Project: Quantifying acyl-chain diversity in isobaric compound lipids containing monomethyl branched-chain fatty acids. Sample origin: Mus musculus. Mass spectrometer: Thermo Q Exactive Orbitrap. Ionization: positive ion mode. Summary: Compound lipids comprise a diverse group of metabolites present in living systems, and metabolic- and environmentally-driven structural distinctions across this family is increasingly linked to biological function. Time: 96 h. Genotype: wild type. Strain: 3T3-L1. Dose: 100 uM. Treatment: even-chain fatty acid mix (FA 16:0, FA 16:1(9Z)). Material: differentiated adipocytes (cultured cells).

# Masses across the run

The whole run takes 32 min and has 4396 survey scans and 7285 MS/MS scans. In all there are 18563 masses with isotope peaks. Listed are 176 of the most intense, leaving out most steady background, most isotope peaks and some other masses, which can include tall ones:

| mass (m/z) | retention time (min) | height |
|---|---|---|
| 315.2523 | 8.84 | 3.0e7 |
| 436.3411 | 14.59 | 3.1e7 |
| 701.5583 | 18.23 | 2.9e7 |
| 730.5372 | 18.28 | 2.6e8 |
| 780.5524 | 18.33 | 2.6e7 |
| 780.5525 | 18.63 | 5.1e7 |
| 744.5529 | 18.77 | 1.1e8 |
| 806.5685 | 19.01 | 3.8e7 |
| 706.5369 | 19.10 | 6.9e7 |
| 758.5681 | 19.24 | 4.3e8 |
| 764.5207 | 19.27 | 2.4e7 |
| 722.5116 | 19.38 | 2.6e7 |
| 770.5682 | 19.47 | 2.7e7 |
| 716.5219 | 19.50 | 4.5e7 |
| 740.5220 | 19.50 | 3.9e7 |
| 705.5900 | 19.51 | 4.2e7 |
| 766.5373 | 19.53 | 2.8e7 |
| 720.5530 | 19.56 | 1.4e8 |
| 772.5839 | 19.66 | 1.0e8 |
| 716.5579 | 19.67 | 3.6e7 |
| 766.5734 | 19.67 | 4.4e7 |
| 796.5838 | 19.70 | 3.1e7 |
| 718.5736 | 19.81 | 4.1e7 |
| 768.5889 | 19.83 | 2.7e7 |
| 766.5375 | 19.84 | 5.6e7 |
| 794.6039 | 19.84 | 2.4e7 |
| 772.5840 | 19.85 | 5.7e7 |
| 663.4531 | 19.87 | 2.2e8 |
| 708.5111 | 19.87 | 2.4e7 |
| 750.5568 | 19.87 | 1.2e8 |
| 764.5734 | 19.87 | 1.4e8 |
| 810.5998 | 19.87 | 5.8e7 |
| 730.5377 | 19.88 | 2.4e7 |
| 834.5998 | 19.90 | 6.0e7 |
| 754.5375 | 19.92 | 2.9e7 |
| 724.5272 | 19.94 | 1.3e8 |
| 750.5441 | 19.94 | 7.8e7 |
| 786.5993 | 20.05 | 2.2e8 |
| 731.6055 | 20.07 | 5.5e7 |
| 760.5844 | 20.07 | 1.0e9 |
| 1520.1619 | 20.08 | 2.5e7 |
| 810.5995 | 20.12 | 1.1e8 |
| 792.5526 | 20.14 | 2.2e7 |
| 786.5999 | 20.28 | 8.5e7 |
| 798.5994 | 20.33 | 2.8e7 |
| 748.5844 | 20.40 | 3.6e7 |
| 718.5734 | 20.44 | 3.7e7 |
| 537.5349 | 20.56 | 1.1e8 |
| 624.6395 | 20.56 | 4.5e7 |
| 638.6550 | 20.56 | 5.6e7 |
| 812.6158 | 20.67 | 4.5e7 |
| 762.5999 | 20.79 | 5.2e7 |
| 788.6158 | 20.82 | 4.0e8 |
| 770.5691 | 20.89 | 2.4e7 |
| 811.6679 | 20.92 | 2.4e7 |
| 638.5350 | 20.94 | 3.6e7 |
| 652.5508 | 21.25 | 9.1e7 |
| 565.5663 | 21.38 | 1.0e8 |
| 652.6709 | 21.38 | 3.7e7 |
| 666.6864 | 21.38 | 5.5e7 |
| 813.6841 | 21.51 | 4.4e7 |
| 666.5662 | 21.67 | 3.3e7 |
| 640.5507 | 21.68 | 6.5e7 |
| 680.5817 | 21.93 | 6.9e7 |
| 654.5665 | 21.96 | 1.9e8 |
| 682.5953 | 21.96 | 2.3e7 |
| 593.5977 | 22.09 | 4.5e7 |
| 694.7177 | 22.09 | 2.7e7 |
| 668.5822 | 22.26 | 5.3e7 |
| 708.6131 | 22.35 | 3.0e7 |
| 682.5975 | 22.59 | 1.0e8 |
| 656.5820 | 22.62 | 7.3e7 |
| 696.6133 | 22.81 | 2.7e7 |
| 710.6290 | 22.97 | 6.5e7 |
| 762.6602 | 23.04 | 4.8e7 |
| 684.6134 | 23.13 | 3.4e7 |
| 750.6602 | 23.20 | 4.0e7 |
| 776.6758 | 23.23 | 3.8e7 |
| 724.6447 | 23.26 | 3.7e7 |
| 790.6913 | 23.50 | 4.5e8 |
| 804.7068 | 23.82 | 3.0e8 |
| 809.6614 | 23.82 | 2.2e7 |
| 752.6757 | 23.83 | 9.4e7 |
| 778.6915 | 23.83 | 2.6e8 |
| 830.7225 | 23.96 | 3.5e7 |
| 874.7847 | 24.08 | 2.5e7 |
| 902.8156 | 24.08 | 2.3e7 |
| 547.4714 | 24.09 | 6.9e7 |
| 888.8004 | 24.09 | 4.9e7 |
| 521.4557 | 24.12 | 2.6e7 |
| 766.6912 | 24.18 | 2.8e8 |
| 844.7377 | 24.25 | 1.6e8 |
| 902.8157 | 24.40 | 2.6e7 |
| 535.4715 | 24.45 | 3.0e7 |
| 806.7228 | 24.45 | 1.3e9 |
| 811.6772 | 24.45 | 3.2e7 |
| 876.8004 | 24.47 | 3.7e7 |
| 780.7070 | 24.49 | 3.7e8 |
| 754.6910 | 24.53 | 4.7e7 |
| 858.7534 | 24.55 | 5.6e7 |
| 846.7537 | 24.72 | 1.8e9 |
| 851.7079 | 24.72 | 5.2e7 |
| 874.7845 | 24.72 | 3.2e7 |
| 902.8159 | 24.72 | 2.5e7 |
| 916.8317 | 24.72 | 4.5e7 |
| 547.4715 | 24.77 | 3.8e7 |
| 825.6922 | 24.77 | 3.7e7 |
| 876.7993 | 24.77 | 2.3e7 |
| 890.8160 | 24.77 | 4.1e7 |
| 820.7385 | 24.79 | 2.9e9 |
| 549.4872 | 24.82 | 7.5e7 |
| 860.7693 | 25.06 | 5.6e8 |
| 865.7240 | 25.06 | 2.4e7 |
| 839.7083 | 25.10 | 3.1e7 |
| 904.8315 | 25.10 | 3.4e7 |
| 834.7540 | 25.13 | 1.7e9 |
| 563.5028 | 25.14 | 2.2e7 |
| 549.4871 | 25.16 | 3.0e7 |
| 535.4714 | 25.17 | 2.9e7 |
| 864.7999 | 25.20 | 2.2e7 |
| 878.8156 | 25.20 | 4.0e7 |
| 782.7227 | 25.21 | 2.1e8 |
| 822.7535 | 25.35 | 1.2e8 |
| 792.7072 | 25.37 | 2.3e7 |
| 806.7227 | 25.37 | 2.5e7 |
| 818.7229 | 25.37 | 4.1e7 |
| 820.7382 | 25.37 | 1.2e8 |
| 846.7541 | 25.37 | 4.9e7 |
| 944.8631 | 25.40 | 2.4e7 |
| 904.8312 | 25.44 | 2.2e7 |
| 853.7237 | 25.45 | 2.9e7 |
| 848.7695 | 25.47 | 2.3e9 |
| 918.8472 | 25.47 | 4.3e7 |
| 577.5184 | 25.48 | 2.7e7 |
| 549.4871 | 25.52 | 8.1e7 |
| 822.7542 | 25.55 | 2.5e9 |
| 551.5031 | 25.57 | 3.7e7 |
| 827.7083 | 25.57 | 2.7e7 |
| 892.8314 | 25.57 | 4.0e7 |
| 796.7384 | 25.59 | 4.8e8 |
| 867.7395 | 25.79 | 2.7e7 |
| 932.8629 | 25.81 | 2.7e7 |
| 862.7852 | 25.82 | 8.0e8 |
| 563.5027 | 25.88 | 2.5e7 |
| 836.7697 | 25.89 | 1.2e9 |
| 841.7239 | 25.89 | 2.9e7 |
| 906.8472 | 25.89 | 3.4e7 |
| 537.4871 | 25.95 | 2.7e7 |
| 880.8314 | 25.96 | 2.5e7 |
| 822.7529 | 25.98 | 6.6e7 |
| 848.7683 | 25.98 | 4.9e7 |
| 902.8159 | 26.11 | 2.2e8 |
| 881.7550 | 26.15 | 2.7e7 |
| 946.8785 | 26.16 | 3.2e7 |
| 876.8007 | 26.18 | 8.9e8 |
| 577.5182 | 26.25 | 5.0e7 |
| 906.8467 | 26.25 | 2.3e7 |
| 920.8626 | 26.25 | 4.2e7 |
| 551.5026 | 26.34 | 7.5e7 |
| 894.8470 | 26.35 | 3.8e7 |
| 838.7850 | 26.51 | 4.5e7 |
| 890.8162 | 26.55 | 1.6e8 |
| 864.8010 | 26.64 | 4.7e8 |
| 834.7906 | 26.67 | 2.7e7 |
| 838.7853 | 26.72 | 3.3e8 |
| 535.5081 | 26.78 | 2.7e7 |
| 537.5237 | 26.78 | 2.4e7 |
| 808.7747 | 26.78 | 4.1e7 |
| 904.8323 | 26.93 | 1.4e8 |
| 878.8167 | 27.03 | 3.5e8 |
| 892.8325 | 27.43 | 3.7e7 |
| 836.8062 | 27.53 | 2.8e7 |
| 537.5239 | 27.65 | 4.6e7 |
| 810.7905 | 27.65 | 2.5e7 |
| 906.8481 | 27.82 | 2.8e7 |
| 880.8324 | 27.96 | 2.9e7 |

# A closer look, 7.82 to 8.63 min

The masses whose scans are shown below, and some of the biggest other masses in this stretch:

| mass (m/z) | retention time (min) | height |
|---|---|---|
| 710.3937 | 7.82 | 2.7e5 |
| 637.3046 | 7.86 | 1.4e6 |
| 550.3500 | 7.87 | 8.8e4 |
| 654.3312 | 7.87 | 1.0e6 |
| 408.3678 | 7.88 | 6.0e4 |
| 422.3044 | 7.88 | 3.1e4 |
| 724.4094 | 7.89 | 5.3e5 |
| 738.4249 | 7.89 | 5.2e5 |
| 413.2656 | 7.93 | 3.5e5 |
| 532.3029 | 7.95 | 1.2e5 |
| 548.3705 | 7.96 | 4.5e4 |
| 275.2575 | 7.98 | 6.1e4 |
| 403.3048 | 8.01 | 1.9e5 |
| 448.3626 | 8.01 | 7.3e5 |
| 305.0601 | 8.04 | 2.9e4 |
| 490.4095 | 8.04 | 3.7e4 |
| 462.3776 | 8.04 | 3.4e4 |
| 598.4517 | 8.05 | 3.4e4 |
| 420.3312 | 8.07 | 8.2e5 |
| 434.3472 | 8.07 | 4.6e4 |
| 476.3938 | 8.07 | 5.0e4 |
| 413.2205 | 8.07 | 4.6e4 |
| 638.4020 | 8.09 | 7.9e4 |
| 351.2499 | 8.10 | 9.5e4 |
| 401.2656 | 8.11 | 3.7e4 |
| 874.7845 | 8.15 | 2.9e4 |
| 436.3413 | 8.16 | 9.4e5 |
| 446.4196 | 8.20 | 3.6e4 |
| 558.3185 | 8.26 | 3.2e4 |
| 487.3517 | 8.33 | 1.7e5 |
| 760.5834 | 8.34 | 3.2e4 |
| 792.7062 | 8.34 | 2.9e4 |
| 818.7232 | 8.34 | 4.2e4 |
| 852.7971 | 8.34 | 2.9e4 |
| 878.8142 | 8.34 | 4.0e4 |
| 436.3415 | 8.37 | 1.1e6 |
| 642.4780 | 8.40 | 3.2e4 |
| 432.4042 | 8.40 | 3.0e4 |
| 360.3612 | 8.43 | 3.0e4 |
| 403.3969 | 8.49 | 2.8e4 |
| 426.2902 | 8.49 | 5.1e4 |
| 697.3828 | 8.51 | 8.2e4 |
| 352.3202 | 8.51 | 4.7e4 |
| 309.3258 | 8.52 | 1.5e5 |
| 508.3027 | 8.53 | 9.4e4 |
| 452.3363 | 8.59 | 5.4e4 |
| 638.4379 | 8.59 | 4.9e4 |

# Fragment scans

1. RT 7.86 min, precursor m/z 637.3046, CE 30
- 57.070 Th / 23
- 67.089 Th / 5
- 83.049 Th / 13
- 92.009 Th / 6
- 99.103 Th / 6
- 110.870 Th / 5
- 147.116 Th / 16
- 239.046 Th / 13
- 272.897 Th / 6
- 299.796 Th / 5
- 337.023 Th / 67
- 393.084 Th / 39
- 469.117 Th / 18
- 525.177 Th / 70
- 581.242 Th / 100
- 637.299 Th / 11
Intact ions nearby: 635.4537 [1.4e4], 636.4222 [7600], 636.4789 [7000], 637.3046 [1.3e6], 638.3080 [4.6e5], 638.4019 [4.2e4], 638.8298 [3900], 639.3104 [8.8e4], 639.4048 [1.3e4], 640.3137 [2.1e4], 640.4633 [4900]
[M+H]+ of C33H50O8P2; best candidate, uncertain: CC(C)(C)c1ccc(OP2(=O)OCC3(CO2)COP(=O)(Oc2ccc(C(C)(C)C)cc2C(C)(C)C)OC3)c(C(C)(C)C)c1. Estimated probability 0.65. Class: Organic phosphoric acids and derivatives.
Annotated peaks: 57.070: C4H9+; 83.049: C5H7O+; 147.116: C11H15+; 239.046: C11H12O4P+; 337.023: C11H15O8P2+; 393.084: C15H23O8P2+; 469.117: C21H27O8P2+ loss of C12H24; 525.177: C25H35O8P2+ loss of C8H16; 581.242: C29H43O8P2+ loss of C4H8; 637.299: C33H51O8P2+ precursor
Possible structures for C33H50O8P2 [M+H]+ (probability): CC(C)(C)c1ccc(OP2(=O)OCC3(CO2)COP(=O)(Oc2ccc(C(C)(C)C)cc2C(C)(C)C)OC3)c(C(C)(C)C)c1: 0.65; other: 0.35

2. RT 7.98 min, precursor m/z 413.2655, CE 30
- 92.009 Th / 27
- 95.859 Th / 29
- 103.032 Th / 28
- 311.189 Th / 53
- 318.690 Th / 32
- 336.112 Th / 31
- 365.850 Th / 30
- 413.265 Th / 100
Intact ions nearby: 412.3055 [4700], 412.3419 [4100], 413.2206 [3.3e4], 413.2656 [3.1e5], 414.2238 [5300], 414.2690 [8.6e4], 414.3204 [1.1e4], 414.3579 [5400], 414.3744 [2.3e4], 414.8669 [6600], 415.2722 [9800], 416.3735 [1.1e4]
Tentative composition C24H38NaO4+. This scan alone may not settle the call. Some main peaks are unassigned, so the spectrum may be mixed.

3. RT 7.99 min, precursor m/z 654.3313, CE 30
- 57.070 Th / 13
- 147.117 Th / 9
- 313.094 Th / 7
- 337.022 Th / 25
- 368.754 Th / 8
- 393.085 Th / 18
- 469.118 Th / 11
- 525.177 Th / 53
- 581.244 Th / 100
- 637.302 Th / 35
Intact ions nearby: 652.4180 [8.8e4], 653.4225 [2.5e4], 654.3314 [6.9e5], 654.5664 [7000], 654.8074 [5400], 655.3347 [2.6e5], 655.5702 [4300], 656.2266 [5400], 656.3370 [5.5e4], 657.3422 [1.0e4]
Elutes with scan 1, and together they fit one molecule, C33H50O8P2, as [M+H]+ there and [M+NH4]+ here. The ion is then C33H54NO8P2+.
Annotated peaks: 57.070: C4H9+; 147.117: C11H15+; 337.022: C11H15O8P2+; 393.085: C15H23O8P2+; 469.118: C21H27O8P2+ loss of C12H27N; 525.177: C25H35O8P2+ loss of C8H19N; 637.302: C33H51O8P2+ loss of NH3

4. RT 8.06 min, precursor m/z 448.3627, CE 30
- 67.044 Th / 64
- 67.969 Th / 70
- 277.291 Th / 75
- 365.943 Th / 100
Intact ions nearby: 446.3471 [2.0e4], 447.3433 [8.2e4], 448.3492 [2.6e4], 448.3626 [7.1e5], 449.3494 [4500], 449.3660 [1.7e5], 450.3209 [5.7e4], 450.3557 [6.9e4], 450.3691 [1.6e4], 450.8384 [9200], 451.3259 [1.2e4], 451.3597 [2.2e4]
Tentative composition C24H50NO6+. Some main peaks are unassigned, so the spectrum may be mixed.

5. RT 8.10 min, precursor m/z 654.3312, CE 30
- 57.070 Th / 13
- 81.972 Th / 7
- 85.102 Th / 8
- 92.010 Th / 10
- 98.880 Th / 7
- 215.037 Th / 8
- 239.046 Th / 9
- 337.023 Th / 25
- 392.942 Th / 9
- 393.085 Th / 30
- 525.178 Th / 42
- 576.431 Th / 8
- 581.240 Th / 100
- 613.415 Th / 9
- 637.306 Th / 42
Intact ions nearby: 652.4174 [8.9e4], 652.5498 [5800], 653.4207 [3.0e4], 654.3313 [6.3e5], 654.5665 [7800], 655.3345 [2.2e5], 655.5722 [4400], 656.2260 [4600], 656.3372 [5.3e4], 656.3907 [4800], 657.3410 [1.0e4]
This mass peaks at the same time as that of scan 1, and the two masses fit one molecule, C33H50O8P2, as [M+H]+ there and [M+NH4]+ here. [M+NH4]+ of C33H50O8P2; best candidate, uncertain: CC(C)(C)c1ccc(OP2(=O)OCC3(CO2)COP(=O)(Oc2ccc(C(C)(C)C)cc2C(C)(C)C)OC3)c(C(C)(C)C)c1. Estimated probability 0.63.
Annotated peaks: 57.070: C4H9+; 85.102: C6H13+; 239.046: C11H12O4P+; 337.023: C11H15O8P2+; 393.085: C15H23O8P2+; 525.178: C25H35O8P2+ loss of C8H19N; 581.240: C29H43O8P2+ loss of C4H11N; 637.306: C33H51O8P2+ loss of NH3
Possible structures for C33H50O8P2 [M+NH4]+ (probability): CC(C)(C)c1ccc(OP2(=O)OCC3(CO2)COP(=O)(Oc2ccc(C(C)(C)C)cc2C(C)(C)C)OC3)c(C(C)(C)C)c1: 0.63; other: 0.37

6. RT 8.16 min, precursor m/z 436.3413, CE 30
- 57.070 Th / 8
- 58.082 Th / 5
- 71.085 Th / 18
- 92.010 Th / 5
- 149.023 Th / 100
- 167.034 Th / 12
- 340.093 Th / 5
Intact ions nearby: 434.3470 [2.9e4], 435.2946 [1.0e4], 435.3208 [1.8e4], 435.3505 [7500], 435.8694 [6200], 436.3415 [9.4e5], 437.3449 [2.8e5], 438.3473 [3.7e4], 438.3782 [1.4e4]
Likely formula C26H42O4 ([M+NH4]+, ion C26H46NO4+). Estimated probability 0.92. Class: Benzene and substituted derivatives.
Annotated peaks: 57.070: C4H9+; 71.085: C5H11+; 149.023: C8H5O3+; 167.034: C8H7O4+
Possible structures for C26H42O4 [M+NH4]+ (probability): Dinonyl phthalate, CCCCCCCCCOC(=O)c1ccccc1C(=O)OCCCCCCCCC: 0.11; Octyl decyl phthalate, CCCCCCCCCCOC(=O)c1ccccc1C(=O)OCCCCCCCC: 0.05; 1-O-heptyl 2-O-undecyl benzene-1,2-dicarboxylate, CCCCCCCCCCCOC(=O)c1ccccc1C(=O)OCCCCCCC: 0.04; bis(2-ethylheptyl) benzene-1,2-dicarboxylate, CCCCCC(CC)COC(=O)c1ccccc1C(=O)OCC(CC)CCCCC: 0.03; other: 0.77

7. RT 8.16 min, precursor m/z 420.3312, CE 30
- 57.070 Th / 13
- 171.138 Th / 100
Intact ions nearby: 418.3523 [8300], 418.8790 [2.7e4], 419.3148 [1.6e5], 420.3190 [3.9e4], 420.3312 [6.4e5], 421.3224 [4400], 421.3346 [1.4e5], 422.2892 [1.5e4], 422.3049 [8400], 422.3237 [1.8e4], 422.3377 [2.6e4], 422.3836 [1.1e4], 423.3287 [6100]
Likely Triethylene glycol bis(2-ethylhexanoate), CCCCC(CC)C(=O)OCCOCCOCCOC(=O)C(CC)CCCC (C22H42O6, [M+NH4]+). Estimated probability 0.77.
Annotated peaks: 57.070: C4H9+ from *CCCC; 171.138: C10H19O2+ from *CCOC(=O)C(CC)CCCC
Possible structures for C22H42O6 [M+NH4]+ (probability): Triethylene glycol bis(2-ethylhexanoate), CCCCC(CC)C(=O)OCCOCCOCCOC(=O)C(CC)CCCC: 0.77; other: 0.23

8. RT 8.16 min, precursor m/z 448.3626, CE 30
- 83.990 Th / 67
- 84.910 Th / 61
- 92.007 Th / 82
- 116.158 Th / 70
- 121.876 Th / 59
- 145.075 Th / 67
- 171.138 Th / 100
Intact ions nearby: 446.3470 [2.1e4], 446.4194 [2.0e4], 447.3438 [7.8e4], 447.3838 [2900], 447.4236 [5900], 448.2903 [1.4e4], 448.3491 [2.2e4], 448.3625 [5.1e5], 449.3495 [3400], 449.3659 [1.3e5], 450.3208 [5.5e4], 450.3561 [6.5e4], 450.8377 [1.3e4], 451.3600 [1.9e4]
Tentative composition C24H50NO6+. This scan alone may not settle the call. Some main peaks are unassigned, so the spectrum may be mixed.

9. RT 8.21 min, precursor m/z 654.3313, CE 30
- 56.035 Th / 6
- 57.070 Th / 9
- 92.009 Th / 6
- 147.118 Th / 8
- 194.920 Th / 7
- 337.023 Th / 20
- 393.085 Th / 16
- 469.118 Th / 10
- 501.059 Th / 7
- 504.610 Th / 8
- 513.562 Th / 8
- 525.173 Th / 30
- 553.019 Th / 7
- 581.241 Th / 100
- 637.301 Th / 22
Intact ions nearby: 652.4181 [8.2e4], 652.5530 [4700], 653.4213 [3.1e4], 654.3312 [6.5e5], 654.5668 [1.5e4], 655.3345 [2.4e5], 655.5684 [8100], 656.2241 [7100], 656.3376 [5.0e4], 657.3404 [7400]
This mass peaks at the same time as that of scan 1, and together they fit one molecule, C33H50O8P2, as [M+H]+ there and [M+NH4]+ here. [M+NH4]+ of C33H50O8P2; best candidate, uncertain: CC(C)(C)c1ccc(OP2(=O)OCC3(CO2)COP(=O)(Oc2ccc(C(C)(C)C)cc2C(C)(C)C)OC3)c(C(C)(C)C)c1. Estimated probability 0.63.
Annotated peaks: 57.070: C4H9+; 337.023: C11H15O8P2+; 393.085: C15H23O8P2+; 469.118: C21H27O8P2+ loss of C12H27N; 581.241: C29H43O8P2+ loss of C4H11N
Possible structures for C33H50O8P2 [M+NH4]+ (probability): CC(C)(C)c1ccc(OP2(=O)OCC3(CO2)COP(=O)(Oc2ccc(C(C)(C)C)cc2C(C)(C)C)OC3)c(C(C)(C)C)c1: 0.63; other: 0.37

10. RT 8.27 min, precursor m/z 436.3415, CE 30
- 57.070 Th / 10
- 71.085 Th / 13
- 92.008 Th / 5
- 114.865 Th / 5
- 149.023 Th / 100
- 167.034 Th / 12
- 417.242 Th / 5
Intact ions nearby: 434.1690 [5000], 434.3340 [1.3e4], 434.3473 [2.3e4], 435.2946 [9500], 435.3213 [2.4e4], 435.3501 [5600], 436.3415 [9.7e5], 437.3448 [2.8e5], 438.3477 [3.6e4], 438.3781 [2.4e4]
Likely formula C26H42O4 ([M+NH4]+, ion C26H46NO4+). Estimated probability 0.91. Class: Benzene and substituted derivatives.
Annotated peaks: 57.070: C4H9+; 71.085: C5H11+; 149.023: C8H5O3+; 167.034: C8H7O4+
Possible structures for C26H42O4 [M+NH4]+ (probability): Dinonyl phthalate, CCCCCCCCCOC(=O)c1ccccc1C(=O)OCCCCCCCCC: 0.11; Octyl decyl phthalate, CCCCCCCCCCOC(=O)c1ccccc1C(=O)OCCCCCCCC: 0.05; 1-O-heptyl 2-O-undecyl benzene-1,2-dicarboxylate, CCCCCCCCCCCOC(=O)c1ccccc1C(=O)OCCCCCCC: 0.04; bis(2-ethylheptyl) benzene-1,2-dicarboxylate, CCCCCC(CC)COC(=O)c1ccccc1C(=O)OCC(CC)CCCCC: 0.03; other: 0.77

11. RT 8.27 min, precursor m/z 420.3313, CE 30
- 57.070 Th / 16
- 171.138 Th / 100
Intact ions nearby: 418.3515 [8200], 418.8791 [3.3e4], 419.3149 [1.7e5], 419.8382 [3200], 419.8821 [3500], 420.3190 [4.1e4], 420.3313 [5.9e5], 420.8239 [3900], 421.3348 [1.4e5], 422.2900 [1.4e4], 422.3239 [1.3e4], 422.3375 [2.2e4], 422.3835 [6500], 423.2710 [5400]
Likely Triethylene glycol bis(2-ethylhexanoate), CCCCC(CC)C(=O)OCCOCCOCCOC(=O)C(CC)CCCC (C22H42O6, [M+NH4]+). Estimated probability 0.86.
Annotated peaks: 57.070: C4H9+ from *CCCC; 171.138: C10H19O2+ from *CCOC(=O)C(CC)CCCC
Possible structures for C22H42O6 [M+NH4]+ (probability): Triethylene glycol bis(2-ethylhexanoate), CCCCC(CC)C(=O)OCCOCCOCCOC(=O)C(CC)CCCC: 0.86; other: 0.14

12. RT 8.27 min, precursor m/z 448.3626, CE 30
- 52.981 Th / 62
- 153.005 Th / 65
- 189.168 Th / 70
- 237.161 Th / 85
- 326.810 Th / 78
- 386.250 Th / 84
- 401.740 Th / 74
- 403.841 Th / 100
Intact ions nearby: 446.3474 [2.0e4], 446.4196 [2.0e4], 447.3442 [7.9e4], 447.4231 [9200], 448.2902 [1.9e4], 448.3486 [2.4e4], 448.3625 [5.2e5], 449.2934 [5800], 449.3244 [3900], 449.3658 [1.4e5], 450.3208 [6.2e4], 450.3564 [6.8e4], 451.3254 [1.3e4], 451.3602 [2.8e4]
Tentative composition C24H50NO6+. This scan alone may not settle the call. Some main peaks are unassigned, so the spectrum may be mixed.

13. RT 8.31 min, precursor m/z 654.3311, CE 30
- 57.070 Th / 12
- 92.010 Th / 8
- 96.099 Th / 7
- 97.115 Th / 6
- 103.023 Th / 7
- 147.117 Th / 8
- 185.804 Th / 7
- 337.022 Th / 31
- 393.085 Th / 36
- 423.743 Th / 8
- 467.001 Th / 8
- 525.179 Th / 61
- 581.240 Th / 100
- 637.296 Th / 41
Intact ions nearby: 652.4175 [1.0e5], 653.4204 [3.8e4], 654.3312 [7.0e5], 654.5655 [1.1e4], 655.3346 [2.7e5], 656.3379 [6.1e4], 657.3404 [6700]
This mass peaks at the same time as that of scan 1, and the two masses fit one molecule, C33H50O8P2, as [M+H]+ there and [M+NH4]+ here. [M+NH4]+ of C33H50O8P2; best candidate, uncertain: CC(C)(C)c1ccc(OP2(=O)OCC3(CO2)COP(=O)(Oc2ccc(C(C)(C)C)cc2C(C)(C)C)OC3)c(C(C)(C)C)c1. Estimated probability 0.64.
Annotated peaks: 57.070: C4H9+; 147.117: C11H15+; 337.022: C11H15O8P2+; 393.085: C15H23O8P2+; 525.179: C25H35O8P2+ loss of C8H19N; 581.240: C29H43O8P2+ loss of C4H11N
Possible structures for C33H50O8P2 [M+NH4]+ (probability): CC(C)(C)c1ccc(OP2(=O)OCC3(CO2)COP(=O)(Oc2ccc(C(C)(C)C)cc2C(C)(C)C)OC3)c(C(C)(C)C)c1: 0.64; other: 0.36

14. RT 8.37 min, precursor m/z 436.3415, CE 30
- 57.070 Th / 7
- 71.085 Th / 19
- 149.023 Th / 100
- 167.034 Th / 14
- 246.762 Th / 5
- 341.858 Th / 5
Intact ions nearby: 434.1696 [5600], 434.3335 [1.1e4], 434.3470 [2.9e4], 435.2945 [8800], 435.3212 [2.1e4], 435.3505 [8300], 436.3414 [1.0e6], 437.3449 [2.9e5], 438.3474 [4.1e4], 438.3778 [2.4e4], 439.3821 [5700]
Likely formula C26H42O4 ([M+NH4]+, ion C26H46NO4+). Estimated probability 0.93. Class: Benzene and substituted derivatives.
Annotated peaks: 57.070: C4H9+; 71.085: C5H11+; 149.023: C8H5O3+; 167.034: C8H7O4+
Possible structures for C26H42O4 [M+NH4]+ (probability): Dinonyl phthalate, CCCCCCCCCOC(=O)c1ccccc1C(=O)OCCCCCCCCC: 0.11; Octyl decyl phthalate, CCCCCCCCCCOC(=O)c1ccccc1C(=O)OCCCCCCCC: 0.05; 1-O-heptyl 2-O-undecyl benzene-1,2-dicarboxylate, CCCCCCCCCCCOC(=O)c1ccccc1C(=O)OCCCCCCC: 0.04; bis(2-ethylheptyl) benzene-1,2-dicarboxylate, CCCCCC(CC)COC(=O)c1ccccc1C(=O)OCC(CC)CCCCC: 0.03; other: 0.77

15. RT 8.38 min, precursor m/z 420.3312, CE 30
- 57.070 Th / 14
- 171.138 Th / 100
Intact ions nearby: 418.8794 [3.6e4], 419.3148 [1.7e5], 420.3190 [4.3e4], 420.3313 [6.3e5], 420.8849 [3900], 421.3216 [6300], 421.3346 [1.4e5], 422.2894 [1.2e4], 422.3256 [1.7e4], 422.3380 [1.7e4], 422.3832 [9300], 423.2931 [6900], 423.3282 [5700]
Likely Triethylene glycol bis(2-ethylhexanoate), CCCCC(CC)C(=O)OCCOCCOCCOC(=O)C(CC)CCCC (C22H42O6, [M+NH4]+). Estimated probability 0.77.
Annotated peaks: 57.070: C4H9+ from *CCCC; 171.138: C10H19O2+ from *CCOC(=O)C(CC)CCCC
Possible structures for C22H42O6 [M+NH4]+ (probability): Triethylene glycol bis(2-ethylhexanoate), CCCCC(CC)C(=O)OCCOCCOCCOC(=O)C(CC)CCCC: 0.77; other: 0.23

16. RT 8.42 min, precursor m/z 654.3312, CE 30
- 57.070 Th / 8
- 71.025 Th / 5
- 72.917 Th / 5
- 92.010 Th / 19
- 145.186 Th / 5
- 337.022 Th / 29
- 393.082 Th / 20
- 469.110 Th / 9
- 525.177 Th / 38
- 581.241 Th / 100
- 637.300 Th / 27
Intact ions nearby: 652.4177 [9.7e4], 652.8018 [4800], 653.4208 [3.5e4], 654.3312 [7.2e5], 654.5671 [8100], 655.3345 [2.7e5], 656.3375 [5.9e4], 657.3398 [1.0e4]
This mass peaks at the same time as that of scan 1, and the two masses fit one molecule, C33H50O8P2, as [M+H]+ there and [M+NH4]+ here. [M+NH4]+ of C33H50O8P2; a weak lead is CC(C)(C)c1ccc(OP2(=O)OCC3(CO2)COP(=O)(Oc2ccc(C(C)(C)C)cc2C(C)(C)C)OC3)c(C(C)(C)C)c1 or something close to it. Estimated probability 0.51.
Annotated peaks: 57.070: C4H9+; 337.022: C11H15O8P2+; 525.177: C25H35O8P2+ loss of C8H19N; 581.241: C29H43O8P2+ loss of C4H11N
Possible structures for C33H50O8P2 [M+NH4]+ (probability): CC(C)(C)c1ccc(OP2(=O)OCC3(CO2)COP(=O)(Oc2ccc(C(C)(C)C)cc2C(C)(C)C)OC3)c(C(C)(C)C)c1: 0.48; other: 0.52

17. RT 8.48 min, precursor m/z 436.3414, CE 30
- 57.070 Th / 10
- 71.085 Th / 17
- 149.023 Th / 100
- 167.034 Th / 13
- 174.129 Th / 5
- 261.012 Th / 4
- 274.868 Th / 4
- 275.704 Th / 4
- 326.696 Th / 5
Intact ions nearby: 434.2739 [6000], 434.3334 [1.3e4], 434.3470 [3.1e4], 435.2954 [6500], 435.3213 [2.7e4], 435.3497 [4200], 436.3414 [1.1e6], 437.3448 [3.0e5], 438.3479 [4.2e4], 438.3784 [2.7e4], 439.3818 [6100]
Likely formula C26H42O4 ([M+NH4]+, ion C26H46NO4+). Estimated probability 0.92.
Annotated peaks: 57.070: C4H9+; 71.085: C5H11+; 149.023: C8H5O3+; 167.034: C8H7O4+
Possible structures for C26H42O4 [M+NH4]+ (probability): Dinonyl phthalate, CCCCCCCCCOC(=O)c1ccccc1C(=O)OCCCCCCCCC: 0.11; Octyl decyl phthalate, CCCCCCCCCCOC(=O)c1ccccc1C(=O)OCCCCCCCC: 0.05; 1-O-heptyl 2-O-undecyl benzene-1,2-dicarboxylate, CCCCCCCCCCCOC(=O)c1ccccc1C(=O)OCCCCCCC: 0.04; bis(2-ethylheptyl) benzene-1,2-dicarboxylate, CCCCCC(CC)COC(=O)c1ccccc1C(=O)OCC(CC)CCCCC: 0.03; other: 0.77

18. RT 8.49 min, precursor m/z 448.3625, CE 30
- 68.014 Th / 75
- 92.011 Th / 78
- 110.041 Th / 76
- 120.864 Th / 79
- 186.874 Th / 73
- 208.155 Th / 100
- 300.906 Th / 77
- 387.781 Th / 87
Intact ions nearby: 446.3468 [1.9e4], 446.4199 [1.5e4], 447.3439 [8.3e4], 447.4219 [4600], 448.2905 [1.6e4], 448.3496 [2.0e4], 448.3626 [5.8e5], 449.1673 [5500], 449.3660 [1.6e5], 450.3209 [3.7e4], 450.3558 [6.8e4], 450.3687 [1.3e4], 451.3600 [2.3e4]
Tentative composition C24H50NO6+. This scan alone may not settle the call. Some main peaks are unassigned, so the spectrum may be mixed.

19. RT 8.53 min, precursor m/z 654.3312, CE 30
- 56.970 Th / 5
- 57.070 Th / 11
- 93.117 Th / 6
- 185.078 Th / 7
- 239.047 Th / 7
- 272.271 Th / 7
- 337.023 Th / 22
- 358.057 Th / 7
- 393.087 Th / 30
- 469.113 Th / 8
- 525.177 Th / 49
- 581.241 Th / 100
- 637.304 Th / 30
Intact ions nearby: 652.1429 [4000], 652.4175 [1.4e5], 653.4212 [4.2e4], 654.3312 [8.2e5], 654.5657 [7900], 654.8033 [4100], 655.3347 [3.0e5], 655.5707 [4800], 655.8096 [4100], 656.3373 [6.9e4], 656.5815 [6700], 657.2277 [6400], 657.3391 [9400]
This mass peaks at the same time as that of scan 1, and the two masses fit one molecule, C33H50O8P2, as [M+H]+ there and [M+NH4]+ here. That would make the ion C33H54NO8P2+.
Annotated peaks: 57.070: C4H9+; 337.023: C11H15O8P2+; 393.087: C18H21NO5P2+•; 525.177: C25H35O8P2+ loss of C8H19N; 581.241: C29H43O8P2+ loss of C4H11N; 637.304: C33H51O8P2+ loss of NH3

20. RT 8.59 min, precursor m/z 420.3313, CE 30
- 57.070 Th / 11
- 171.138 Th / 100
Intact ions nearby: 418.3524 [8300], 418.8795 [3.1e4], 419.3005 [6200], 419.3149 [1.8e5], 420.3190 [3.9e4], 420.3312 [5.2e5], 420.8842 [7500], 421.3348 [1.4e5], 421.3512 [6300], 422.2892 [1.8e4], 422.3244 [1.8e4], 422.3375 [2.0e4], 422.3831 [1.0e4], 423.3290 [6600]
Likely Triethylene glycol bis(2-ethylhexanoate), CCCCC(CC)C(=O)OCCOCCOCCOC(=O)C(CC)CCCC (C22H42O6, [M+NH4]+). Estimated probability 0.77.
Annotated peaks: 57.070: C4H9+ from *CCCC; 171.138: C10H19O2+ from *CCOC(=O)C(CC)CCCC
Possible structures for C22H42O6 [M+NH4]+ (probability): Triethylene glycol bis(2-ethylhexanoate), CCCCC(CC)C(=O)OCCOCCOCCOC(=O)C(CC)CCCC: 0.77; other: 0.23

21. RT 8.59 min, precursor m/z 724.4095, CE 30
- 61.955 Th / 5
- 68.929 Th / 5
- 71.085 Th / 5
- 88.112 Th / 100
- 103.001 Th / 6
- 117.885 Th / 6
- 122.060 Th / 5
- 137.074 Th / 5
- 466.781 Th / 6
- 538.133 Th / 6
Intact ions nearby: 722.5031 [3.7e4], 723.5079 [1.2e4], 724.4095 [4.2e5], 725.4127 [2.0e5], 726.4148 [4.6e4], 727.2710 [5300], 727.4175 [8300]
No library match. Formula candidates: C47H54N3O4+ 0.09. Small ions: 122.060 C7H8NO+, 88.112 C5H14N+, 71.085 C5H11+.

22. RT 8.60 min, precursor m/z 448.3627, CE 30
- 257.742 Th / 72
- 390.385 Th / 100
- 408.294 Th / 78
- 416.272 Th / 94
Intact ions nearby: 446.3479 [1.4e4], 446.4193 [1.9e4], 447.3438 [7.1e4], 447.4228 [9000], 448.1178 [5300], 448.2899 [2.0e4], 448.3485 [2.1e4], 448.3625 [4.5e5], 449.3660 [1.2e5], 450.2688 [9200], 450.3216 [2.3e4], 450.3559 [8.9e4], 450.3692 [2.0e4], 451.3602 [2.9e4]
Tentative composition C24H50NO6+. Some main peaks are unassigned, so the spectrum may be mixed.

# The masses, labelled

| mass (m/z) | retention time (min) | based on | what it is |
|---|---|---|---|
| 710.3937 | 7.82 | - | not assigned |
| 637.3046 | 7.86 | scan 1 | tentatively CC(C)(C)c1ccc(OP2(=O)OCC3(CO2)COP(=O)(Oc2ccc(C(C)(C)C)cc2C(C)(C)C)OC3)c(C(C)(C)C)c1, C33H50O8P2 [M+H]+, usually a lab contaminant |
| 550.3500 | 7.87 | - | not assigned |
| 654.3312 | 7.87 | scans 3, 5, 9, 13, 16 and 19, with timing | probably [M+NH4]+ of the molecule that gives 637.3046 (C33H50O8P2), usually a lab contaminant |
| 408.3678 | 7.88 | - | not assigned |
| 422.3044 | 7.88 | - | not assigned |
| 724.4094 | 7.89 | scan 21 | not assigned |
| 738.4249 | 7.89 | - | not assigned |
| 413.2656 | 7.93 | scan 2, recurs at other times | tentatively C24H38NaO4+ (the spectrum may be mixed) (perhaps background, or a peak's tail) |
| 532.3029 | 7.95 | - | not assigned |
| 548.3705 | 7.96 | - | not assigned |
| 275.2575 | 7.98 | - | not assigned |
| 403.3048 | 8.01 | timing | probably [M+H]+ of the molecule that gives 420.3312 (likely Triethylene glycol bis(2-ethylhexanoate)), usually a lab contaminant |
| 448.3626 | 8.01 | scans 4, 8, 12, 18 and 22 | tentatively C24H50NO6+ (the spectrum may be mixed) |
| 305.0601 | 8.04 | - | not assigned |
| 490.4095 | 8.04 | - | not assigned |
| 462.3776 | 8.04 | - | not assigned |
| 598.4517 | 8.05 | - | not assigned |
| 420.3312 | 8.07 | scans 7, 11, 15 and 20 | likely Triethylene glycol bis(2-ethylhexanoate), C22H42O6 [M+NH4]+, usually a lab contaminant |
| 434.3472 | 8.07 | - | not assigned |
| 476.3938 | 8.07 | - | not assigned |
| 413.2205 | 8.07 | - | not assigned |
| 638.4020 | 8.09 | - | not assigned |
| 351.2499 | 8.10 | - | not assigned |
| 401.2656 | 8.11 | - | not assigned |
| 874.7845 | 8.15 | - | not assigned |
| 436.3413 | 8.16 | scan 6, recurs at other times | probably C26H42O4 [M+NH4]+ (perhaps background, or a peak's tail) |
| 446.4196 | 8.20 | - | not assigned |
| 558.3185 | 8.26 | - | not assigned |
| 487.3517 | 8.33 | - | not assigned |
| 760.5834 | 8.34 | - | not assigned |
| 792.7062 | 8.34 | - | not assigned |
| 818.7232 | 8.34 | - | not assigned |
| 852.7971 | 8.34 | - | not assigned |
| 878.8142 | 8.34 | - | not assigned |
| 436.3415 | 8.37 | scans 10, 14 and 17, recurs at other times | probably C26H42O4 [M+NH4]+ (perhaps background, or a peak's tail) |
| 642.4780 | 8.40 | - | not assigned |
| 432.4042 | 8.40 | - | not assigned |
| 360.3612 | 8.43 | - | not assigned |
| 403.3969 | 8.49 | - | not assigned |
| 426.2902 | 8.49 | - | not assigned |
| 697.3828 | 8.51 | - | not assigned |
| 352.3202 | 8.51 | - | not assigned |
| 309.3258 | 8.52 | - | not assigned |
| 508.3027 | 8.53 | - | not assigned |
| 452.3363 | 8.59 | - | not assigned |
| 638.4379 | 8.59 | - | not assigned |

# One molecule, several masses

- At 7.86 min, 2 masses probably come from one molecule, tentatively CC(C)(C)c1ccc(OP2(=O)OCC3(CO2)COP(=O)(Oc2ccc(C(C)(C)C)cc2C(C)(C)C)OC3)c(C(C)(C)C)c1 (C33H50O8P2), usually a lab contaminant: 637.3046 [M+H]+ and 654.3312 [M+NH4]+.
- At 8.07 min, 2 masses probably come from one molecule, likely Triethylene glycol bis(2-ethylhexanoate) (C22H42O6), usually a lab contaminant: 420.3312 [M+NH4]+ and 403.3048 [M+H]+.